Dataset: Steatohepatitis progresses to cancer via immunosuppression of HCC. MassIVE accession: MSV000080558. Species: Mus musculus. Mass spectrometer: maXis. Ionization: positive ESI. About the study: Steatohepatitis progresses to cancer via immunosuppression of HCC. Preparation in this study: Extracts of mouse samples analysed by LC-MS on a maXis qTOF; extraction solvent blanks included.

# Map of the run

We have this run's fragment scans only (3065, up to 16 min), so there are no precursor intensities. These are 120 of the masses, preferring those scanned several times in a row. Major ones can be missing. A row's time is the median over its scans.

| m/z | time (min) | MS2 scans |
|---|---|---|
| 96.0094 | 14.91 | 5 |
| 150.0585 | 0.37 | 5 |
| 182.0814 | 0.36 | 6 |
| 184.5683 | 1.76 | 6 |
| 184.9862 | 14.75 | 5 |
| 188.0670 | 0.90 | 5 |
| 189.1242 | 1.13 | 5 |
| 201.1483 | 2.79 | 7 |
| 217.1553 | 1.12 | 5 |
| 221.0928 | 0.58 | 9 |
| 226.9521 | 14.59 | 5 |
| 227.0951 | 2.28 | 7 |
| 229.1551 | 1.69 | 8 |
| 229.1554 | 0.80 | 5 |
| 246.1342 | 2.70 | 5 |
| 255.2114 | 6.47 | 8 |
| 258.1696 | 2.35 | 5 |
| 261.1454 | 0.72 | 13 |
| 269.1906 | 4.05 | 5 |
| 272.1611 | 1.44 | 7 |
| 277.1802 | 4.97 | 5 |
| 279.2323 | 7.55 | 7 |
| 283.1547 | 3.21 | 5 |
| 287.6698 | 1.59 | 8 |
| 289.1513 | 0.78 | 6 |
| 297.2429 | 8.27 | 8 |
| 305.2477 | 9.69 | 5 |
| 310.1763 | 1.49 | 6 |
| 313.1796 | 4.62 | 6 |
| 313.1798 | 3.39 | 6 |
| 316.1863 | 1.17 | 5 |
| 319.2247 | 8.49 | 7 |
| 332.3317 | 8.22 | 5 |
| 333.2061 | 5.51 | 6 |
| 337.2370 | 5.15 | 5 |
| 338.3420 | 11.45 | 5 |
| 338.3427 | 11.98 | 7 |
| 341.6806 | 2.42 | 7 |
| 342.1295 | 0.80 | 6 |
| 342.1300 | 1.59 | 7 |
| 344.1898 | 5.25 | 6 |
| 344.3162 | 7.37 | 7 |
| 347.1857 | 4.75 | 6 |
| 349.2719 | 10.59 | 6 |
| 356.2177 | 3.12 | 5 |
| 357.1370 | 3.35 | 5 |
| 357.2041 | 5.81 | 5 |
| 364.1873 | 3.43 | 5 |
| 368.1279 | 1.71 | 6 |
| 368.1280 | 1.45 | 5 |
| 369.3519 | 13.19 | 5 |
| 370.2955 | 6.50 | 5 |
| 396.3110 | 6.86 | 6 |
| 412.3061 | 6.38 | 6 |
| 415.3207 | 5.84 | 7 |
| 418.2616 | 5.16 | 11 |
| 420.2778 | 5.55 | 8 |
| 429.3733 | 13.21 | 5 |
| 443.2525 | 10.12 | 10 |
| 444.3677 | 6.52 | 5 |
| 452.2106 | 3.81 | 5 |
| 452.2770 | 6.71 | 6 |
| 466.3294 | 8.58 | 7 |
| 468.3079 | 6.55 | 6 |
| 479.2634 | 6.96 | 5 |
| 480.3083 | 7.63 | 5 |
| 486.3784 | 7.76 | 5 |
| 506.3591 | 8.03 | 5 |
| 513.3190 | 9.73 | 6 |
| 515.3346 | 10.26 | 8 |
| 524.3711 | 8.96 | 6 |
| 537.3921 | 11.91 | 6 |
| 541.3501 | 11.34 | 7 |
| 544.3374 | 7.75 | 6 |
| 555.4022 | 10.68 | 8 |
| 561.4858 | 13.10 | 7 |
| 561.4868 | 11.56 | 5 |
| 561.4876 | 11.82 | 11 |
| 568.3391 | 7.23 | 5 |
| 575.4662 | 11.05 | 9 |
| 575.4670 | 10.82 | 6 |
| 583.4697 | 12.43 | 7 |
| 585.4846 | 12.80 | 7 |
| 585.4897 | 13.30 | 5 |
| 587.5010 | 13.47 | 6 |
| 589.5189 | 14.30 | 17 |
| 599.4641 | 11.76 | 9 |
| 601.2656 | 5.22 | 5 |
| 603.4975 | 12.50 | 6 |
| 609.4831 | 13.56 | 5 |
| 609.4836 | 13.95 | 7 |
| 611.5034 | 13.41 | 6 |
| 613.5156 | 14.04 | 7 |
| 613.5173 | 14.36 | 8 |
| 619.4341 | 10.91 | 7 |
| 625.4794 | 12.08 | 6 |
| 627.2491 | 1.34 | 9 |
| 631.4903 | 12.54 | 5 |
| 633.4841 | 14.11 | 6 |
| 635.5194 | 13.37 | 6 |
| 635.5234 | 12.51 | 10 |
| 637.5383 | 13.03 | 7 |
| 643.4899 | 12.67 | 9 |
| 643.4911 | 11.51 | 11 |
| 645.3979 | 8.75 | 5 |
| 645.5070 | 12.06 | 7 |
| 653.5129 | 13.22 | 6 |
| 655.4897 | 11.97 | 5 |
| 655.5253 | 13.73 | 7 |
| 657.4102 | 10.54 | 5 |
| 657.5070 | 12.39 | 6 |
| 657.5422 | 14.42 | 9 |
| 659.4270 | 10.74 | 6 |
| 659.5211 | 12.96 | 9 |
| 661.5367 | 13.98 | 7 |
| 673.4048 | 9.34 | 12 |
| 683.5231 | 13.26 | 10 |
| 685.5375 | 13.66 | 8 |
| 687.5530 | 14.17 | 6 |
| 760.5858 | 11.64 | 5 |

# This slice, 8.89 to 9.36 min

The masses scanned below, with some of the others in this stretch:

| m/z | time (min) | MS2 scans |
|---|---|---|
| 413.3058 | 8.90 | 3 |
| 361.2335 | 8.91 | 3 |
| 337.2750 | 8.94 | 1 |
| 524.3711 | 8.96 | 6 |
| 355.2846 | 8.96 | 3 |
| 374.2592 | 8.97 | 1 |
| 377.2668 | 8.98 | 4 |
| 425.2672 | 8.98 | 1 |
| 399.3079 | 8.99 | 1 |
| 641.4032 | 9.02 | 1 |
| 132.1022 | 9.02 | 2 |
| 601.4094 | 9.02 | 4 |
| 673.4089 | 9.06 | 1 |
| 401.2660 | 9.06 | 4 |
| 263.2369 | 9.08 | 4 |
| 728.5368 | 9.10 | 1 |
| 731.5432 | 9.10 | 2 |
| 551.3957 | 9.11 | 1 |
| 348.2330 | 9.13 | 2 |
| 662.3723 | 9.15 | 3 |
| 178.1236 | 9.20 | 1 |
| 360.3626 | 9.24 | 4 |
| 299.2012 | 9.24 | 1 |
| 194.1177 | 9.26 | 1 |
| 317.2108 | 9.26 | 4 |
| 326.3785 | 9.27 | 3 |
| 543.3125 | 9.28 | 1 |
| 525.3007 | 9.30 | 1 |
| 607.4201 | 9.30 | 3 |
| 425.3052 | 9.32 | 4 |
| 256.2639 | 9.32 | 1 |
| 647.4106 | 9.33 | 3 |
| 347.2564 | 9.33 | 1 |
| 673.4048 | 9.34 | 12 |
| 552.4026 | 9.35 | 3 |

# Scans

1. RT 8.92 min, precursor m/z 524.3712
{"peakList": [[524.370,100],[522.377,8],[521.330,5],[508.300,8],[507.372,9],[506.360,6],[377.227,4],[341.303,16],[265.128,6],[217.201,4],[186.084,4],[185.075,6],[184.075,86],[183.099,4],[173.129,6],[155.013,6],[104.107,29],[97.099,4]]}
LPC 18:0, C26H54NO7P, [M+H]+; lysophosphatidylcholine by its class-specific fragments.
Peak formulas, by exact mass:
- 524.370 C26H55NO7P+ precursor
- 506.360 C26H53NO6P+ (H2O lost)
- 104.107 C5H14NO+

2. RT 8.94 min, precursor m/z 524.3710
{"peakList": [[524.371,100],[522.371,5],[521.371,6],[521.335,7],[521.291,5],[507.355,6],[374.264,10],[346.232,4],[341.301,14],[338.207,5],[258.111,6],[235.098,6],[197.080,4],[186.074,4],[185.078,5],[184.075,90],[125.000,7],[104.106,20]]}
Composition C26H55NO7P+; not identified further. Estimated probability 1.00. Class: Glycerophospholipids.
Peak formulas, by exact mass:
- 524.371 C26H55NO7P+ precursor
- 338.207 C15H33NO5P+
- 258.111 C8H21NO6P+
- 235.098 C13H15O4+
- 197.080 C10H13O4+
- 184.075 C12H10NO+
- 125.000 C2H6O4P+
- 104.106 C5H14NO+

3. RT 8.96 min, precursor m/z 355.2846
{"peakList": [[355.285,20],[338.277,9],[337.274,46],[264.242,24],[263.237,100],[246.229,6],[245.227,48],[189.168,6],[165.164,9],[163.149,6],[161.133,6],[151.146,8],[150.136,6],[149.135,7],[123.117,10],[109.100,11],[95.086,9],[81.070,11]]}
[M+H]+ of MG 18:2, C21H38O4; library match, given at the level the spectrum supports. Belongs to monoacylglycerol.
Peak formulas, by exact mass:
- 355.285 C21H39O4+ precursor
- 337.274 C21H37O3+ (H2O lost)
- 263.237 C18H31O+ (C3H8O3 lost)
- 245.227 C18H29+
- 165.164 C12H21+
- 163.149 C12H19+
- 161.133 C12H17+
- 123.117 C9H15+
- 109.100 C8H13+
- 95.086 C7H11+
- 81.070 C6H9+

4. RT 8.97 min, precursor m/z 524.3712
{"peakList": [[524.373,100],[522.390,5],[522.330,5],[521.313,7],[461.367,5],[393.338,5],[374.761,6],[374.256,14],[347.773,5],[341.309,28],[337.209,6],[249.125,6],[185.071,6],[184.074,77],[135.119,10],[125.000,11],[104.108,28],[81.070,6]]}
Fragments are those of a lysophosphatidylcholine. Mass fits LPC 18:0, C26H54NO7P, as [M+H]+.
Peak formulas, by exact mass:
- 524.373 C26H55NO7P+ precursor
- 393.338 C25H45O3+
- 341.309 C24H39N+•
- 249.125 C11H22O4P+
- 184.074 C5H15NO4P+
- 125.000 C2H6O4P+
- 81.070 C6H9+

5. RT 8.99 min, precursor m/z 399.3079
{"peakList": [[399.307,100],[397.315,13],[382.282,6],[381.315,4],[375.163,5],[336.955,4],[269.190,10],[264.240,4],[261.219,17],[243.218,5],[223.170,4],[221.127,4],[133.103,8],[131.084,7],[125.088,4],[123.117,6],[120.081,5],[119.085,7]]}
Mass differences fit NH3 to 382.282. Fragments with one fitting formula: 123.117 C9H15+, 120.081 C8H10N+, 119.085 C9H11+. No confident formula. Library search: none.

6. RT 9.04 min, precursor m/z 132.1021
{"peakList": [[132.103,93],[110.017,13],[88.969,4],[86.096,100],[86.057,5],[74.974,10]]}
Ion C6H14NO2+, likely [M+H]+ of C6H13NO2; structure open. Estimated probability 0.93. Class: Carboxylic acids and derivatives.
Candidates for C6H13NO2 [M+H]+, with the chance of each:
- 14% Leucine, CC(C)CC(N)C(=O)O
- 3% Isoleucine, CCC(C)C(N)C(=O)O
- 83% none of these
Peak formulas, by exact mass:
- 132.103 C6H14NO2+ precursor
- 86.096 C5H12N+ (CH2O2 lost)

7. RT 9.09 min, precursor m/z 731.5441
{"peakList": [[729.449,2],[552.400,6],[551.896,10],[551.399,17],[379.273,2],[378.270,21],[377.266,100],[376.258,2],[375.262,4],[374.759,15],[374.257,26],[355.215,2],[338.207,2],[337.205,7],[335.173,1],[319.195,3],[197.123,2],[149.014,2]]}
Best ion formula, uncertain: C42H76NaO8+. This scan alone may not settle the call. Estimated probability 0.87.
Peak formulas, by exact mass:
- 377.266 C21H38NaO4+

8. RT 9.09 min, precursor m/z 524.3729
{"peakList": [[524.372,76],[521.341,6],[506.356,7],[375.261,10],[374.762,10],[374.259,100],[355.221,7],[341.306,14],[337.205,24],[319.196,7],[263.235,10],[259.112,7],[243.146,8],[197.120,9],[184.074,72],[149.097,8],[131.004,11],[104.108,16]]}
Lipid: LPC 18:0 (C26H54NO7P, [M+H]+).
Peak formulas, by exact mass:
- 524.372 C26H55NO7P+ precursor
- 341.306 C21H41O3+
- 184.074 C5H15NO4P+
- 149.097 C10H13O+
- 104.108 C5H14NO+

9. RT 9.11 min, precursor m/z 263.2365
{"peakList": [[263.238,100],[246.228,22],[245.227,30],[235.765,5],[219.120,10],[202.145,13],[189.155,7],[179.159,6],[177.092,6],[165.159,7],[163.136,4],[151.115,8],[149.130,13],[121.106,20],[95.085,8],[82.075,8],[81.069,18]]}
Composition C18H31O+; not identified further.

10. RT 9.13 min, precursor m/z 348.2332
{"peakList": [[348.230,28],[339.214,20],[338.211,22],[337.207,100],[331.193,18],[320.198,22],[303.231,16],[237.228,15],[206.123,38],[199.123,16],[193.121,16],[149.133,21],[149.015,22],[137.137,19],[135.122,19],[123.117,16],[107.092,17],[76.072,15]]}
Fragments with one fitting formula: 149.133 C11H17+, 123.117 C9H15+. No confident formula. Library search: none.

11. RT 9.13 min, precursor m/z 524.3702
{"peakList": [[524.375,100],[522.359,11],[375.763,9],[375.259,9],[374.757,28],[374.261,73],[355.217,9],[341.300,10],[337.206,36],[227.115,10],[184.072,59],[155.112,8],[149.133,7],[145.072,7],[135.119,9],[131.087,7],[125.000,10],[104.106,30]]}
Fragments are those of a lysophosphatidylcholine. Mass fits LPC 18:0, C26H54NO7P, as [M+H]+.
Peak formulas, by exact mass:
- 524.375 C26H55NO7P+ precursor
- 227.115 C11H17NO4+•
- 184.072 C5H15NO4P+
- 149.133 C11H17+
- 125.000 C2H6O4P+

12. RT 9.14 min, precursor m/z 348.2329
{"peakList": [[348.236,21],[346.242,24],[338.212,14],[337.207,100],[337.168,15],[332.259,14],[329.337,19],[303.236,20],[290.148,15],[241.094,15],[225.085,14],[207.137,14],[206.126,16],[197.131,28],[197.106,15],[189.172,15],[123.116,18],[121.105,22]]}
Fragments with one fitting formula: 123.116 C9H15+. No confident formula. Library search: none.

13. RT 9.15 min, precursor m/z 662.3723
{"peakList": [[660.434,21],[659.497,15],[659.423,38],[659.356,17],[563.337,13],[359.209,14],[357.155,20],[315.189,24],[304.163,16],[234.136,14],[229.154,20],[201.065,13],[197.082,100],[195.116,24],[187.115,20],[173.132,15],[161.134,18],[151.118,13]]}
Fragments with one fitting formula: 173.132 C13H17+. No confident formula. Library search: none.

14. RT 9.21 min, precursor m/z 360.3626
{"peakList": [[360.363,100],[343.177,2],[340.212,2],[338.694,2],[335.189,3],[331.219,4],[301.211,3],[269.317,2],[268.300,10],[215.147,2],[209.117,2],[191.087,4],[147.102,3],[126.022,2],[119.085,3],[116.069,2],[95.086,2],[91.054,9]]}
Tentatively Cetalkonium, CCCCCCCCCCCCCCCC[N+](C)(C)Cc1ccccc1 or a related isomer (C25H46N, [M]+).

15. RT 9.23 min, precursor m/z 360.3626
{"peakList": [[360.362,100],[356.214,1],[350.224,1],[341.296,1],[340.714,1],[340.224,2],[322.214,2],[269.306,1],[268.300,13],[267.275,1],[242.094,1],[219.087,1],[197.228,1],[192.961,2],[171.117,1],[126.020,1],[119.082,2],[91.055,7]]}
Tentatively Cetalkonium, CCCCCCCCCCCCCCCC[N+](C)(C)Cc1ccccc1 or a related isomer (C25H46N, [M]+). Estimated probability 0.61. Class: Benzene and substituted derivatives.
Peak formulas, by exact mass:
- 360.362 C25H46N+ precursor
- 268.300 C18H38N+ (C7H8 lost)
- 91.055 C7H7+

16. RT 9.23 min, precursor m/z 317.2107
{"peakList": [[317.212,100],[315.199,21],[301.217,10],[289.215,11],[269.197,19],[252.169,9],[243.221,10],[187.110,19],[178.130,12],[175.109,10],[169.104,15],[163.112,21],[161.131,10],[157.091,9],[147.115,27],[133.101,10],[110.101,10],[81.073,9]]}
Best ion formula, uncertain: C20H29O3+.

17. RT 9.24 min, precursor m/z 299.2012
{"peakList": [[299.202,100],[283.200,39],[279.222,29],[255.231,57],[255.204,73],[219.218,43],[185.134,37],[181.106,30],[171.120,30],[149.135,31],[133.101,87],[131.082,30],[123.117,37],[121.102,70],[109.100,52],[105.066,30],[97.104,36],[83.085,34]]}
Best ion formula, uncertain: C20H27O2+. Some main peaks are unassigned, so the spectrum may be mixed.

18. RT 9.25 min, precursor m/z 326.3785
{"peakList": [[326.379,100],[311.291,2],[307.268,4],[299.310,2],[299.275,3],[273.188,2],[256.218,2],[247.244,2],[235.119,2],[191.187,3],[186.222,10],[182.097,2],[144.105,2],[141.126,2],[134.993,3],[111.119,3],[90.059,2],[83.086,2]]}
Tentatively Didecyl-dimethylammonium, CCCCCCCCCC[N+](C)(C)CCCCCCCCCC or a related isomer (C22H48N, [M]+).

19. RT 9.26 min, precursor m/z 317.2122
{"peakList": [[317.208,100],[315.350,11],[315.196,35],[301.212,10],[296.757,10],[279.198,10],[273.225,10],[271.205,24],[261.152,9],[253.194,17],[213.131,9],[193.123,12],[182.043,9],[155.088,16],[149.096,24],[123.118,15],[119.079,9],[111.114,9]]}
Candidate ion formulas, none certain: C20H29O3+, score 0.53. Assuming C20H29O3+: fragment formulas: 271.205 C19H27O+, 193.123 C12H17O2+, 149.096 C10H13O+, 123.118 C9H15+. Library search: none.

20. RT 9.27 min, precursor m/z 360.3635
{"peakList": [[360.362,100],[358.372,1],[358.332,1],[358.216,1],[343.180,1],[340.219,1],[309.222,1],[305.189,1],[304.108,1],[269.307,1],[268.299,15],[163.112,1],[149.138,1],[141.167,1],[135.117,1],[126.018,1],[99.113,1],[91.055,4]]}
Tentatively Cetalkonium, CCCCCCCCCCCCCCCC[N+](C)(C)Cc1ccccc1 or a related isomer (C25H46N, [M]+). Estimated probability 0.61. Class: Benzene and substituted derivatives.
Peak formulas, by exact mass:
- 360.362 C25H46N+ precursor
- 268.299 C18H38N+ (C7H8 lost)
- 135.117 C10H15+
- 91.055 C7H7+

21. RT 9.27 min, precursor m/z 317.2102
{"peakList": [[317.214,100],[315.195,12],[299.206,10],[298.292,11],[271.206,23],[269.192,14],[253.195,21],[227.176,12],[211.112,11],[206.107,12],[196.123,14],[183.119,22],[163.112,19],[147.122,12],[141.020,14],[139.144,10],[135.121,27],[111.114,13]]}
Mass differences fit CH2O2 to 271.206, CH2O2 + H2O to 253.195. Fragments with one fitting formula: 163.112 C11H15O+. No confident formula. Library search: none.

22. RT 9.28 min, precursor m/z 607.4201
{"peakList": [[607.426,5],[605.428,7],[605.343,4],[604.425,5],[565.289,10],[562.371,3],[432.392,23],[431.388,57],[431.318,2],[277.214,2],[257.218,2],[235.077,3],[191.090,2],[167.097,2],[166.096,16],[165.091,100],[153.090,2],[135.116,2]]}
Composition C35H59O8+; not identified further. This scan alone may not settle the call. Estimated probability 0.93.
Peak formulas, by exact mass:
- 607.426 C35H59O8+ precursor
- 431.388 C29H51O2+
- 165.091 C10H13O2+

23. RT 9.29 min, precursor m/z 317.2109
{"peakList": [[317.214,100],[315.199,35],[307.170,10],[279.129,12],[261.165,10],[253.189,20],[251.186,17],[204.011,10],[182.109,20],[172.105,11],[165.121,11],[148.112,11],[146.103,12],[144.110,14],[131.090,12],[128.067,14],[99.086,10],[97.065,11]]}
Fragments with one fitting formula: 97.065 C6H9O+. No confident formula. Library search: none.

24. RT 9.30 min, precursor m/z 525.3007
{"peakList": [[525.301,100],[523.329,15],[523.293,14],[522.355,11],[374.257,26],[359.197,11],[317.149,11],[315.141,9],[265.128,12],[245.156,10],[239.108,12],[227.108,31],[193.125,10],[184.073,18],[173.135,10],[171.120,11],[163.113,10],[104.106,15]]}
Fragments with one fitting formula: 104.106 C5H14NO+. No confident formula. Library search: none.

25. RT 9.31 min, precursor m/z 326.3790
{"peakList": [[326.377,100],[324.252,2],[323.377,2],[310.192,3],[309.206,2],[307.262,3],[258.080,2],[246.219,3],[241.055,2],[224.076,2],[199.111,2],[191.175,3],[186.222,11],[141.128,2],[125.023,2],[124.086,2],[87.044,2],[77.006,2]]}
Tentatively Didecyl-dimethylammonium, CCCCCCCCCC[N+](C)(C)CCCCCCCCCC or a related isomer (C22H48N, [M]+).

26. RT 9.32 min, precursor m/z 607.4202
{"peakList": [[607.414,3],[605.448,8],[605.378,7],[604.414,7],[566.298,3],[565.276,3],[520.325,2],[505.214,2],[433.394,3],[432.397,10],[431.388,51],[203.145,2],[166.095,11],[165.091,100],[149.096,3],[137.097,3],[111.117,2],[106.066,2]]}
Composition C35H59O8+; not identified further. This scan alone may not settle the call. Estimated probability 0.93.
Peak formulas, by exact mass:
- 607.414 C35H59O8+ precursor
- 432.397 C29H52O2+•
- 431.388 C29H51O2+
- 165.091 C10H13O2+

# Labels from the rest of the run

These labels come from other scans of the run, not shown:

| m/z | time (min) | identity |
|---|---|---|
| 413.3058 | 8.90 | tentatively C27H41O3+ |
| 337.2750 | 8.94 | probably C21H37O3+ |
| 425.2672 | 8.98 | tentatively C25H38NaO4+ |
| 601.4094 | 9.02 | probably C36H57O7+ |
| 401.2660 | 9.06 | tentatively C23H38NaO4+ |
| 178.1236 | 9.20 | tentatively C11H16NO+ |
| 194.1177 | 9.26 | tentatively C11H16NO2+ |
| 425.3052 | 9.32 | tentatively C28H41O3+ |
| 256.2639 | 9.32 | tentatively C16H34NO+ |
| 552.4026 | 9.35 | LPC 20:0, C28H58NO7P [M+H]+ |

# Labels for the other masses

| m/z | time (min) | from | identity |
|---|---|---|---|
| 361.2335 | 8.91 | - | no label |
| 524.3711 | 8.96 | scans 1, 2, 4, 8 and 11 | LPC 18:0, C26H54NO7P [M+H]+ |
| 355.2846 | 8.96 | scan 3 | putatively MG 18:2, C21H38O4 [M+H]+ |
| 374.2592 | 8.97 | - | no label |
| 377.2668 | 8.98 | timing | probably [M+Na]+ of the molecule that gives 355.2846 (putatively MG 18:2) |
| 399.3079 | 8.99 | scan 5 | no label |
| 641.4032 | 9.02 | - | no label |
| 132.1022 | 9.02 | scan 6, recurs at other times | probably C6H13NO2 [M+H]+ (perhaps background, or a peak's tail) |
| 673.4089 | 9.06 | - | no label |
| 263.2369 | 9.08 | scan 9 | probably C18H31O+ |
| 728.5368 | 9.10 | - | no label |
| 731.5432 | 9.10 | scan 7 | tentatively C42H76NaO8+ |
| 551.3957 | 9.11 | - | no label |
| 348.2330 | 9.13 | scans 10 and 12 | no label |
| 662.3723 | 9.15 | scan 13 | no label |
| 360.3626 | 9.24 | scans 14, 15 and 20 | tentatively Cetalkonium or an isomer, C25H46N [M]+, usually a lab contaminant |
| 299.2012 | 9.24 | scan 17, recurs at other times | tentatively C20H27O2+ (the spectrum may be mixed) (perhaps background, or a peak's tail) |
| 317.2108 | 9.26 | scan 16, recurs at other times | tentatively C20H29O3+ (perhaps background, or a peak's tail) |
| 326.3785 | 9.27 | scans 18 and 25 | tentatively Didecyl-dimethylammonium or an isomer, C22H48N [M]+, usually a lab contaminant |
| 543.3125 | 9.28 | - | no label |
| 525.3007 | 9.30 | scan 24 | no label |
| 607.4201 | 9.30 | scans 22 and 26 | probably C35H59O8+ |
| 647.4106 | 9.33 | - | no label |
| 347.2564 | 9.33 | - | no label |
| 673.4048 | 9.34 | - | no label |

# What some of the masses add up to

- At 8.96 min, 2 masses probably come from one molecule, putatively MG 18:2 (C21H38O4): 355.2846 [M+H]+ and 377.2668 [M+Na]+.